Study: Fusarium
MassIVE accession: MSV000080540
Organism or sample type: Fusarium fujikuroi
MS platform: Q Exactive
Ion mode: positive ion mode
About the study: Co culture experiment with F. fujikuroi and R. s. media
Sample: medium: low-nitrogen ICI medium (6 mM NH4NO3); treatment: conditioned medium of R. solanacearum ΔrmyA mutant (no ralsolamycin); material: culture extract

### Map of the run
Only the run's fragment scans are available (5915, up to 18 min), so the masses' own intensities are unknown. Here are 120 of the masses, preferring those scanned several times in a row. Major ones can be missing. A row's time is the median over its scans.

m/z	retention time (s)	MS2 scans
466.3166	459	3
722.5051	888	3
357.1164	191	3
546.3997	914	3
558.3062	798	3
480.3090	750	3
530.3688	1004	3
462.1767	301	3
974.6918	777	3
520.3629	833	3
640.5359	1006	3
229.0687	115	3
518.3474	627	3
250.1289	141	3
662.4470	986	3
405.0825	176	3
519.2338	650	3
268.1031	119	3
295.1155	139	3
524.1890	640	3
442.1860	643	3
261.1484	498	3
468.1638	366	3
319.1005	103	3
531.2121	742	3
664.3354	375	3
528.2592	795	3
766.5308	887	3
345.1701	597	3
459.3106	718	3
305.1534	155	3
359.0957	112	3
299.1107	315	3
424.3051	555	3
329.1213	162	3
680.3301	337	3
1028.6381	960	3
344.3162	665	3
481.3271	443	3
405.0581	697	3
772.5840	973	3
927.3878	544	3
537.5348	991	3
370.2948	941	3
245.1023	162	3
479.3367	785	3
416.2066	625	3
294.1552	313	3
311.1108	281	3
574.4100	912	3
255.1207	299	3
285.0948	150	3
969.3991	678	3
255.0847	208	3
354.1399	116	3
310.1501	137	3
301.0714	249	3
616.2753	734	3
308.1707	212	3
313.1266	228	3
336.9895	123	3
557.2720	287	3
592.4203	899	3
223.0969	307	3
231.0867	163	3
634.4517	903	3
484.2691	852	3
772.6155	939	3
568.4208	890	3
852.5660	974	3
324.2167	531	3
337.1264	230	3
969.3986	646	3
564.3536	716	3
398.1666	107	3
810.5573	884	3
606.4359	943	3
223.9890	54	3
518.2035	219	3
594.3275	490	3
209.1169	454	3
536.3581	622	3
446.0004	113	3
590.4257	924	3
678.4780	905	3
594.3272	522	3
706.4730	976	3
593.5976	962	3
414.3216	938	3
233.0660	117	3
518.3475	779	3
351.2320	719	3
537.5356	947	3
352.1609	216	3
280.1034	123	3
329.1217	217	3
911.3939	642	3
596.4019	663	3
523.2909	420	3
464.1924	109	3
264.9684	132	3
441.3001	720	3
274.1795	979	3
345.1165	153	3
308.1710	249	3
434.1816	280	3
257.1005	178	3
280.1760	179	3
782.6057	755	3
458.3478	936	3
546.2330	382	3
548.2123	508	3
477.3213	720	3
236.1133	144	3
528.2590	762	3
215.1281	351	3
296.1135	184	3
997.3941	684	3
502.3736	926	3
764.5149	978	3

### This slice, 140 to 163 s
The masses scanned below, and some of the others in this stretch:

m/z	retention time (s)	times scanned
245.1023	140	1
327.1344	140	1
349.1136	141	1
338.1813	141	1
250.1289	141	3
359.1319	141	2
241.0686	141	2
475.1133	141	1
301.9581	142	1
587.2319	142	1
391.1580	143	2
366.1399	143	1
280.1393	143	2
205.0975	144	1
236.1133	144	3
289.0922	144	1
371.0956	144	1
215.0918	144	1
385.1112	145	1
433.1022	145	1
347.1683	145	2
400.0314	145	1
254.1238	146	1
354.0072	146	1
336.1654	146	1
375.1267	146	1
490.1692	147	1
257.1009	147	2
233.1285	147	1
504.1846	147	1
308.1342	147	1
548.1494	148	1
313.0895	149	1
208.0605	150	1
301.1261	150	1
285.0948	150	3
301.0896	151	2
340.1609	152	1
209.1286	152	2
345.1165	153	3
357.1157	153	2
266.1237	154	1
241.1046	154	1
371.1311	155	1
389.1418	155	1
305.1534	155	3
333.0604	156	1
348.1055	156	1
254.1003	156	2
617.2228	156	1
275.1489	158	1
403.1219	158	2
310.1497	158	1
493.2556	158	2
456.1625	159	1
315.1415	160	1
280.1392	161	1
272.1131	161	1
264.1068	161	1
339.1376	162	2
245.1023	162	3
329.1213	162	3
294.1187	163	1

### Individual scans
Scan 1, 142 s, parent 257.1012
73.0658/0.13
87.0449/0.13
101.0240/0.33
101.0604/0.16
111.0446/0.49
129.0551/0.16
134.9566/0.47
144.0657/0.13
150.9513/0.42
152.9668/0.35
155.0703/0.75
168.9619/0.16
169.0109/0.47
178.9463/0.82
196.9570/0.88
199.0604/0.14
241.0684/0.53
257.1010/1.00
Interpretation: Losses from the precursor: C6H10O4 to 111.0446. Low-mass fragments fit 129.0551 C6H9O3+, 111.0446 C6H7O2+, 101.0604 C5H9O2+, 101.0240 C4H5O3+, 87.0449 C4H7O2+. No confident formula. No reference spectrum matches.

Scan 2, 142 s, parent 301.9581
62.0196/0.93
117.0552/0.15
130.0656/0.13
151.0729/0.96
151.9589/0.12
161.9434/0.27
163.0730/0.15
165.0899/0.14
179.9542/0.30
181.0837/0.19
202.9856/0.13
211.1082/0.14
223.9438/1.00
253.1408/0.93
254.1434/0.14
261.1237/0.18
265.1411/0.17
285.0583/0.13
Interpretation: No confident formula. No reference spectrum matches.

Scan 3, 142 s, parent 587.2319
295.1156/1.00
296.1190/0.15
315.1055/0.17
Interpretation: Ranked ion formulas (unconfirmed): C25H40NaO14+ 0.26. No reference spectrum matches.

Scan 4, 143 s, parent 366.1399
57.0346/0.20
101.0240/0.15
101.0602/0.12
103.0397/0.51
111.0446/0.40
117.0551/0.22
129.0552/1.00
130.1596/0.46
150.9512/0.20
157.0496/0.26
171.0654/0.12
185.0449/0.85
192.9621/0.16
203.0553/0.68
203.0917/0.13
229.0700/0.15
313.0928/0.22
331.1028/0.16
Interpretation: Low-mass fragments fit 130.1596 C8H20N+, 129.0552 C6H9O3+, 117.0551 C5H9O3+, 111.0446 C6H7O2+, 103.0397 C4H7O3+. No confident formula. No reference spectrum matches.

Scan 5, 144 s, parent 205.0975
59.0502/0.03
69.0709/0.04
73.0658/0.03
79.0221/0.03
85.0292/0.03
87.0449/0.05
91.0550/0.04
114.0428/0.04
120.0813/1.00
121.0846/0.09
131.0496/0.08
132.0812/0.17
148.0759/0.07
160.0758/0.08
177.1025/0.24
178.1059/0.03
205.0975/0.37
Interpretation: Losses from the precursor: CO to 177.1025. Fragments: 177.1025 C10H13N2O+, 132.0812 C9H10N+, 120.0813 C8H10N+. Tentatively O=C1CNC(=O)C(Cc2ccccc2)N1 or a related isomer (C11H12N2O2, [M+H]+). Estimated probability 0.55. Class: Carboxylic acids and derivatives.

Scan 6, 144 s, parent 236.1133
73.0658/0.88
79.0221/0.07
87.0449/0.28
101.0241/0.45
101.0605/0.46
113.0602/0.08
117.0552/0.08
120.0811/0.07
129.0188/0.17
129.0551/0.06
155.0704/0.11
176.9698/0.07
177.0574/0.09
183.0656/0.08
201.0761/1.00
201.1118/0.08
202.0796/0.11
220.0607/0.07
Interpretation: Losses from the precursor: H2O + NH3 to 201.0761. Fragments: 201.0761 C9H13O5+, 101.0605 C5H9O2+, 73.0658 C4H9O+. Likely formula C9H14O6 ([M+NH4]+, ion C9H18NO6+). Estimated probability 0.89.

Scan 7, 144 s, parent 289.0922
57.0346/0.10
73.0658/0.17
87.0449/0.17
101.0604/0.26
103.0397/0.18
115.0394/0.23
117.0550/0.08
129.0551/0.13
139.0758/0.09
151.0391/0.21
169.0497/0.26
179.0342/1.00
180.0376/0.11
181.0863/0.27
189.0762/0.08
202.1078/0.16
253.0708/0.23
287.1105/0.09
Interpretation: Ranked ion formulas (unconfirmed): C12H17O8+ 0.84; C13H13N4O4+ 0.10. The first would be C12H16O8 as [M+H]+. Under C12H17O8+: assigned ions: 181.0863 C10H13O3+, 179.0342 C9H7O4+. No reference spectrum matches.

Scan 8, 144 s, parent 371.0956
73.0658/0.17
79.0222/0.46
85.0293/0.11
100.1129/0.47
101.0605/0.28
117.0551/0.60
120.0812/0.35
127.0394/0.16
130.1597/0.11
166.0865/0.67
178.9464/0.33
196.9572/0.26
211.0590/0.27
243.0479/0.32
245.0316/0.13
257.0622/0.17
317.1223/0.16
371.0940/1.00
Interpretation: Low-mass fragments fit 127.0394 C6H7O3+, 120.0812 C8H10N+, 117.0551 C5H9O3+, 101.0605 C5H9O2+, 100.1129 C6H14N+. Often a marker: 120.0812 (phenylalanine immonium); isomers are possible. No confident formula. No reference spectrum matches.

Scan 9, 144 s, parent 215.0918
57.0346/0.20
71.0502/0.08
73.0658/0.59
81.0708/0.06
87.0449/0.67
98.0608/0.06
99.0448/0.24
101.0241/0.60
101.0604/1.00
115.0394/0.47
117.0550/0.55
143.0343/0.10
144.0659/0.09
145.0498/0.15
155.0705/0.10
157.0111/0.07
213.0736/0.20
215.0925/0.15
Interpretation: Tentative composition C10H15O5+. This ion alone may not settle the call. Estimated probability 0.84.

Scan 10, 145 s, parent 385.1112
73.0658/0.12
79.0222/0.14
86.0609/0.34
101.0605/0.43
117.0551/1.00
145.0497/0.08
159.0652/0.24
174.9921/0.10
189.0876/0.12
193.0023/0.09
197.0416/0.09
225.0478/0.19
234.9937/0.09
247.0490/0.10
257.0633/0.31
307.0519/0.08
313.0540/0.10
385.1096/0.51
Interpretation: Low-mass fragments fit 117.0551 C5H9O3+, 101.0605 C5H9O2+, 86.0609 C4H8NO+. No confident formula. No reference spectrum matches.

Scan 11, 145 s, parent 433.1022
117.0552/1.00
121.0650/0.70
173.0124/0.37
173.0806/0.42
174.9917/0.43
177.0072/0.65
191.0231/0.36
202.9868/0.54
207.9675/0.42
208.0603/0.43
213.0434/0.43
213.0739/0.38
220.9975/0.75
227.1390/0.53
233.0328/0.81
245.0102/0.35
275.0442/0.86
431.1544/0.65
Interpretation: Low-mass fragments fit 121.0650 C8H9O+, 117.0552 C5H9O3+. No confident formula. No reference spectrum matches.

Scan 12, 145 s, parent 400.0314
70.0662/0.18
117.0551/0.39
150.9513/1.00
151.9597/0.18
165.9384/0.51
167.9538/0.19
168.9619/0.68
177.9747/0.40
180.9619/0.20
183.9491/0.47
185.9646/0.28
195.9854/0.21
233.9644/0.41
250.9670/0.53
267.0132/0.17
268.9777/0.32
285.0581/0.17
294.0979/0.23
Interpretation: Reads as inorganic or metal-containing ion. Estimated probability 0.80.

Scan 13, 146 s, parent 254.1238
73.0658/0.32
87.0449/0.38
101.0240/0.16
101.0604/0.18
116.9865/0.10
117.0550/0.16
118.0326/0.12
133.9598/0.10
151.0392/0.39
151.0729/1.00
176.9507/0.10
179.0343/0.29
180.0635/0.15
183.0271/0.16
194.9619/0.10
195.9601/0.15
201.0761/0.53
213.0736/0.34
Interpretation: Tentative composition C9H20NO7+. This ion alone may not settle the call.

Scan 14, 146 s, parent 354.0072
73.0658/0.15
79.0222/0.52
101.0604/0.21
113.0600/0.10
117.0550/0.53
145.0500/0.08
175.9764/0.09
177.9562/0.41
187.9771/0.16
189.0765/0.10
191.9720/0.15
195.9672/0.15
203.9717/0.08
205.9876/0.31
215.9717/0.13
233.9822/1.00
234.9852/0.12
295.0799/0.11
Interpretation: Low-mass fragments fit 117.0550 C5H9O3+, 113.0600 C6H9O2+, 101.0604 C5H9O2+. No confident formula. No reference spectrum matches.

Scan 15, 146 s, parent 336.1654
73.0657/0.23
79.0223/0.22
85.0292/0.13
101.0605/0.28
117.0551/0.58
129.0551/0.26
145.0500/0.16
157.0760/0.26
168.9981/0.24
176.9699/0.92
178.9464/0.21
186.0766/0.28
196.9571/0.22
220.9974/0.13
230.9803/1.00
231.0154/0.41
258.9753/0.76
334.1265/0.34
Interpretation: Tentative composition C14H26NO8+. This scan alone may not settle the call. Some main peaks are unassigned, so the spectrum may be mixed.

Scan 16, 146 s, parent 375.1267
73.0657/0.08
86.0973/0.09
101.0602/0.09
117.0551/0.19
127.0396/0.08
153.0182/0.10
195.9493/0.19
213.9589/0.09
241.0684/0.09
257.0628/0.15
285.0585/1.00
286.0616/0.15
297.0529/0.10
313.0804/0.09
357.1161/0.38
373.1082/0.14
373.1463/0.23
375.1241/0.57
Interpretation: Low-mass fragments fit 127.0396 C6H7O3+, 117.0551 C5H9O3+, 101.0602 C5H9O2+, 86.0973 C5H12N+, 73.0657 C4H9O+. No confident formula. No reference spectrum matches.

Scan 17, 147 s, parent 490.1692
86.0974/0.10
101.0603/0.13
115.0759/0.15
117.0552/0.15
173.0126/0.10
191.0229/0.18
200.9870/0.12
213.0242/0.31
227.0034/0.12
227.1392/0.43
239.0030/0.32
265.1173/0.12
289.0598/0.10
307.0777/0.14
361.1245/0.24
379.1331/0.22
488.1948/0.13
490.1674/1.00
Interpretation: Low-mass fragments fit 117.0552 C5H9O3+, 115.0759 C6H11O2+, 101.0603 C5H9O2+, 86.0974 C5H12N+. Often a marker: 86.0974 (leucine or isoleucine immonium); isomers are possible. Ranked ion formulas (unconfirmed): C16H34N3O10P2+ 0.29. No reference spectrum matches.

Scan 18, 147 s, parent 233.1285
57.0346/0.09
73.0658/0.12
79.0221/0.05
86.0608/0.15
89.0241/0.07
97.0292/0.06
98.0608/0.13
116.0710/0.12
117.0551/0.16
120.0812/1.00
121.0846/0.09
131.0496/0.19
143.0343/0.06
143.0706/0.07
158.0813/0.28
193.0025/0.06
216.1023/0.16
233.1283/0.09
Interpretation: Losses from the precursor: NH3 to 216.1023. Peaks explained: 131.0496 C9H7O+, 120.0812 C8H10N+. Likely formula C13H16N2O2 ([M+H]+, ion C13H17N2O2+). Estimated probability 0.85.
Ranked candidates for C13H16N2O2 [M+H]+: NC(Cc1ccccc1)C(=O)N1CCCC1=O (in silico): 8%; 3-benzyl-1,6-dimethylpiperazine-2,5-dione, CC1C(=O)NC(Cc2ccccc2)C(=O)N1C: 3%; not listed: 89%

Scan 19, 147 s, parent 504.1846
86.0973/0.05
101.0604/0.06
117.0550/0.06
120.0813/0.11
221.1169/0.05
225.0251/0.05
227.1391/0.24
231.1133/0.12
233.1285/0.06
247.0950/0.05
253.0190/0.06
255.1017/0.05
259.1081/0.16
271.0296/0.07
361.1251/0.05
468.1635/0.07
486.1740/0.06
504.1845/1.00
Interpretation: Low-mass fragments fit 120.0813 C8H10N+, 117.0550 C5H9O3+, 101.0604 C5H9O2+, 86.0973 C5H12N+. Often a marker: 120.0813 (phenylalanine immonium), 86.0973 (leucine or isoleucine immonium); isomers are possible. No confident formula. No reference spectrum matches.

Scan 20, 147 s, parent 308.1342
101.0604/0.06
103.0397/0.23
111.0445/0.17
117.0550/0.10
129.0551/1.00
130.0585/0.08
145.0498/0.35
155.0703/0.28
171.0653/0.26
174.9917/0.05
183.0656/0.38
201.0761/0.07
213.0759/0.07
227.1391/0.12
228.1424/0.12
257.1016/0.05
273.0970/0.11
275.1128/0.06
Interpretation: Fragments: 183.0656 C9H11O4+, 155.0703 C8H11O3+, 145.0498 C6H9O4+, 129.0551 C6H9O3+. Likely formula C12H18O8 ([M+NH4]+, ion C12H22NO8+). Estimated probability 0.76.

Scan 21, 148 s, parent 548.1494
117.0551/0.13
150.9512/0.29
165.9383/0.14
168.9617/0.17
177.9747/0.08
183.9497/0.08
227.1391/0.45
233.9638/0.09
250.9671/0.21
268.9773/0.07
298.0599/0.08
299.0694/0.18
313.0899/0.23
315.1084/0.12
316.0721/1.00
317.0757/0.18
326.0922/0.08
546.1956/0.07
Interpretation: Low-mass fragments fit 117.0551 C5H9O3+. No confident formula. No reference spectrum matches.

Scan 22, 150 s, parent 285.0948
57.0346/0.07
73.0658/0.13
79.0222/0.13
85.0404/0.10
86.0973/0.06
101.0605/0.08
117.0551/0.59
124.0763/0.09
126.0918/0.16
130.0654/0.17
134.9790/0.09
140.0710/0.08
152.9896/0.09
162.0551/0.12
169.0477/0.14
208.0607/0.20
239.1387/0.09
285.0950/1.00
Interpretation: Tentative composition C11H18NaO7+. This ion alone may not settle the call.

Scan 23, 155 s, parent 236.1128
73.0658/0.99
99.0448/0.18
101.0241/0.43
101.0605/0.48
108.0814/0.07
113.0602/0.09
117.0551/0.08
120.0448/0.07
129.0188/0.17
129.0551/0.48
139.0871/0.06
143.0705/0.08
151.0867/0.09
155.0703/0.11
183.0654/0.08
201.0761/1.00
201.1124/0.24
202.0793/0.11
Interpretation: Losses from the precursor: H2O + NH3 to 201.0761. Assigned ions: 201.0761 C9H13O5+, 73.0658 C4H9O+. Likely formula C9H14O6 ([M+NH4]+, ion C9H18NO6+). Estimated probability 0.86.

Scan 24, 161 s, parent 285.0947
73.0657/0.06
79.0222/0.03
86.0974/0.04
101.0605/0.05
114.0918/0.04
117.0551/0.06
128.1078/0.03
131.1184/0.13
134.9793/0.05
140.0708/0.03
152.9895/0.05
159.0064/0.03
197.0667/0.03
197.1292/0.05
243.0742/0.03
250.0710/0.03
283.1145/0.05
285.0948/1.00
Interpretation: Low-mass fragments fit 131.1184 C6H15N2O+, 117.0551 C5H9O3+, 114.0918 C6H12NO+, 101.0605 C5H9O2+, 73.0657 C4H9O+. No confident formula. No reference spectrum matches.

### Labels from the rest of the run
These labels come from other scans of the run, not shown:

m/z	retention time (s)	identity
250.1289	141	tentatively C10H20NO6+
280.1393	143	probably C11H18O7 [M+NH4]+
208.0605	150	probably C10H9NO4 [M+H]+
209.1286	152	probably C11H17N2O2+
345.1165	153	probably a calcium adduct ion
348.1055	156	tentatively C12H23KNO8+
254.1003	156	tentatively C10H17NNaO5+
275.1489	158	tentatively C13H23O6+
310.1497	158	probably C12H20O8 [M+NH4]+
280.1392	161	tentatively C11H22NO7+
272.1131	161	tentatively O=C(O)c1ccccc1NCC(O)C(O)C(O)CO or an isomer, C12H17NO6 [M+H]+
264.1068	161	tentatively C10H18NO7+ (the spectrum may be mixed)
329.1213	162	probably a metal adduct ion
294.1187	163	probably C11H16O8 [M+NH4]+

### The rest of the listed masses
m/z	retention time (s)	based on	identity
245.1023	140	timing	probably [M+H-H2O]+ of the molecule that gives 280.1393 (C11H18O7)
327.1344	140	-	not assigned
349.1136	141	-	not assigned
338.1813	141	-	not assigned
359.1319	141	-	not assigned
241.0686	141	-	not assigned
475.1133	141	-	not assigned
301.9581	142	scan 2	not assigned
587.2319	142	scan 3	not assigned
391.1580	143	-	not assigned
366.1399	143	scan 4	not assigned
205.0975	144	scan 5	tentatively O=C1CNC(=O)C(Cc2ccccc2)N1 or an isomer, C11H12N2O2 [M+H]+
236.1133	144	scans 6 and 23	probably C9H14O6 [M+NH4]+
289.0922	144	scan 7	not assigned
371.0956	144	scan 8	not assigned
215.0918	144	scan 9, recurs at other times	tentatively C10H15O5+ (perhaps background, or a peak's tail)
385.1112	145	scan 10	not assigned
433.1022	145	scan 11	not assigned
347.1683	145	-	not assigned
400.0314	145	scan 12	probably an inorganic or metal-containing ion
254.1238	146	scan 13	tentatively C9H20NO7+
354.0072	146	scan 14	not assigned
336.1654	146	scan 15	tentatively C14H26NO8+ (the spectrum may be mixed)
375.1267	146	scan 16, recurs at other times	not assigned (perhaps background, or a peak's tail)
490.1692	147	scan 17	not assigned
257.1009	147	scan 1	not assigned
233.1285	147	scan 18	probably C13H16N2O2 [M+H]+
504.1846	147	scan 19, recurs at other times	not assigned (perhaps background, or a peak's tail)
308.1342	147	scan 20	probably C12H18O8 [M+NH4]+
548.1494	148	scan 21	not assigned
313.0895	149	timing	probably [M+Na]+ of the molecule that gives 308.1342 (C12H18O8)
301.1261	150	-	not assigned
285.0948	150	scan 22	tentatively C11H18NaO7+
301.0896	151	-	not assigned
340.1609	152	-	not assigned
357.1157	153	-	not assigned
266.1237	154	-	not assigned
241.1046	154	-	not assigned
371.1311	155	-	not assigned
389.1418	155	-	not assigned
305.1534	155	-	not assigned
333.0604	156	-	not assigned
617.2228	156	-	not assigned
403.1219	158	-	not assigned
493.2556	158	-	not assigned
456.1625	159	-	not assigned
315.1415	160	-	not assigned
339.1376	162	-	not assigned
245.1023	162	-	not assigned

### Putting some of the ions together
- At 143 s, 2 masses probably come from one molecule, C11H18O7: 280.1393 [M+NH4]+ and 245.1023 [M+H-H2O]+.
- At 147 s, 2 masses probably come from one molecule, C12H18O8: 308.1342 [M+NH4]+ and 313.0895 [M+Na]+.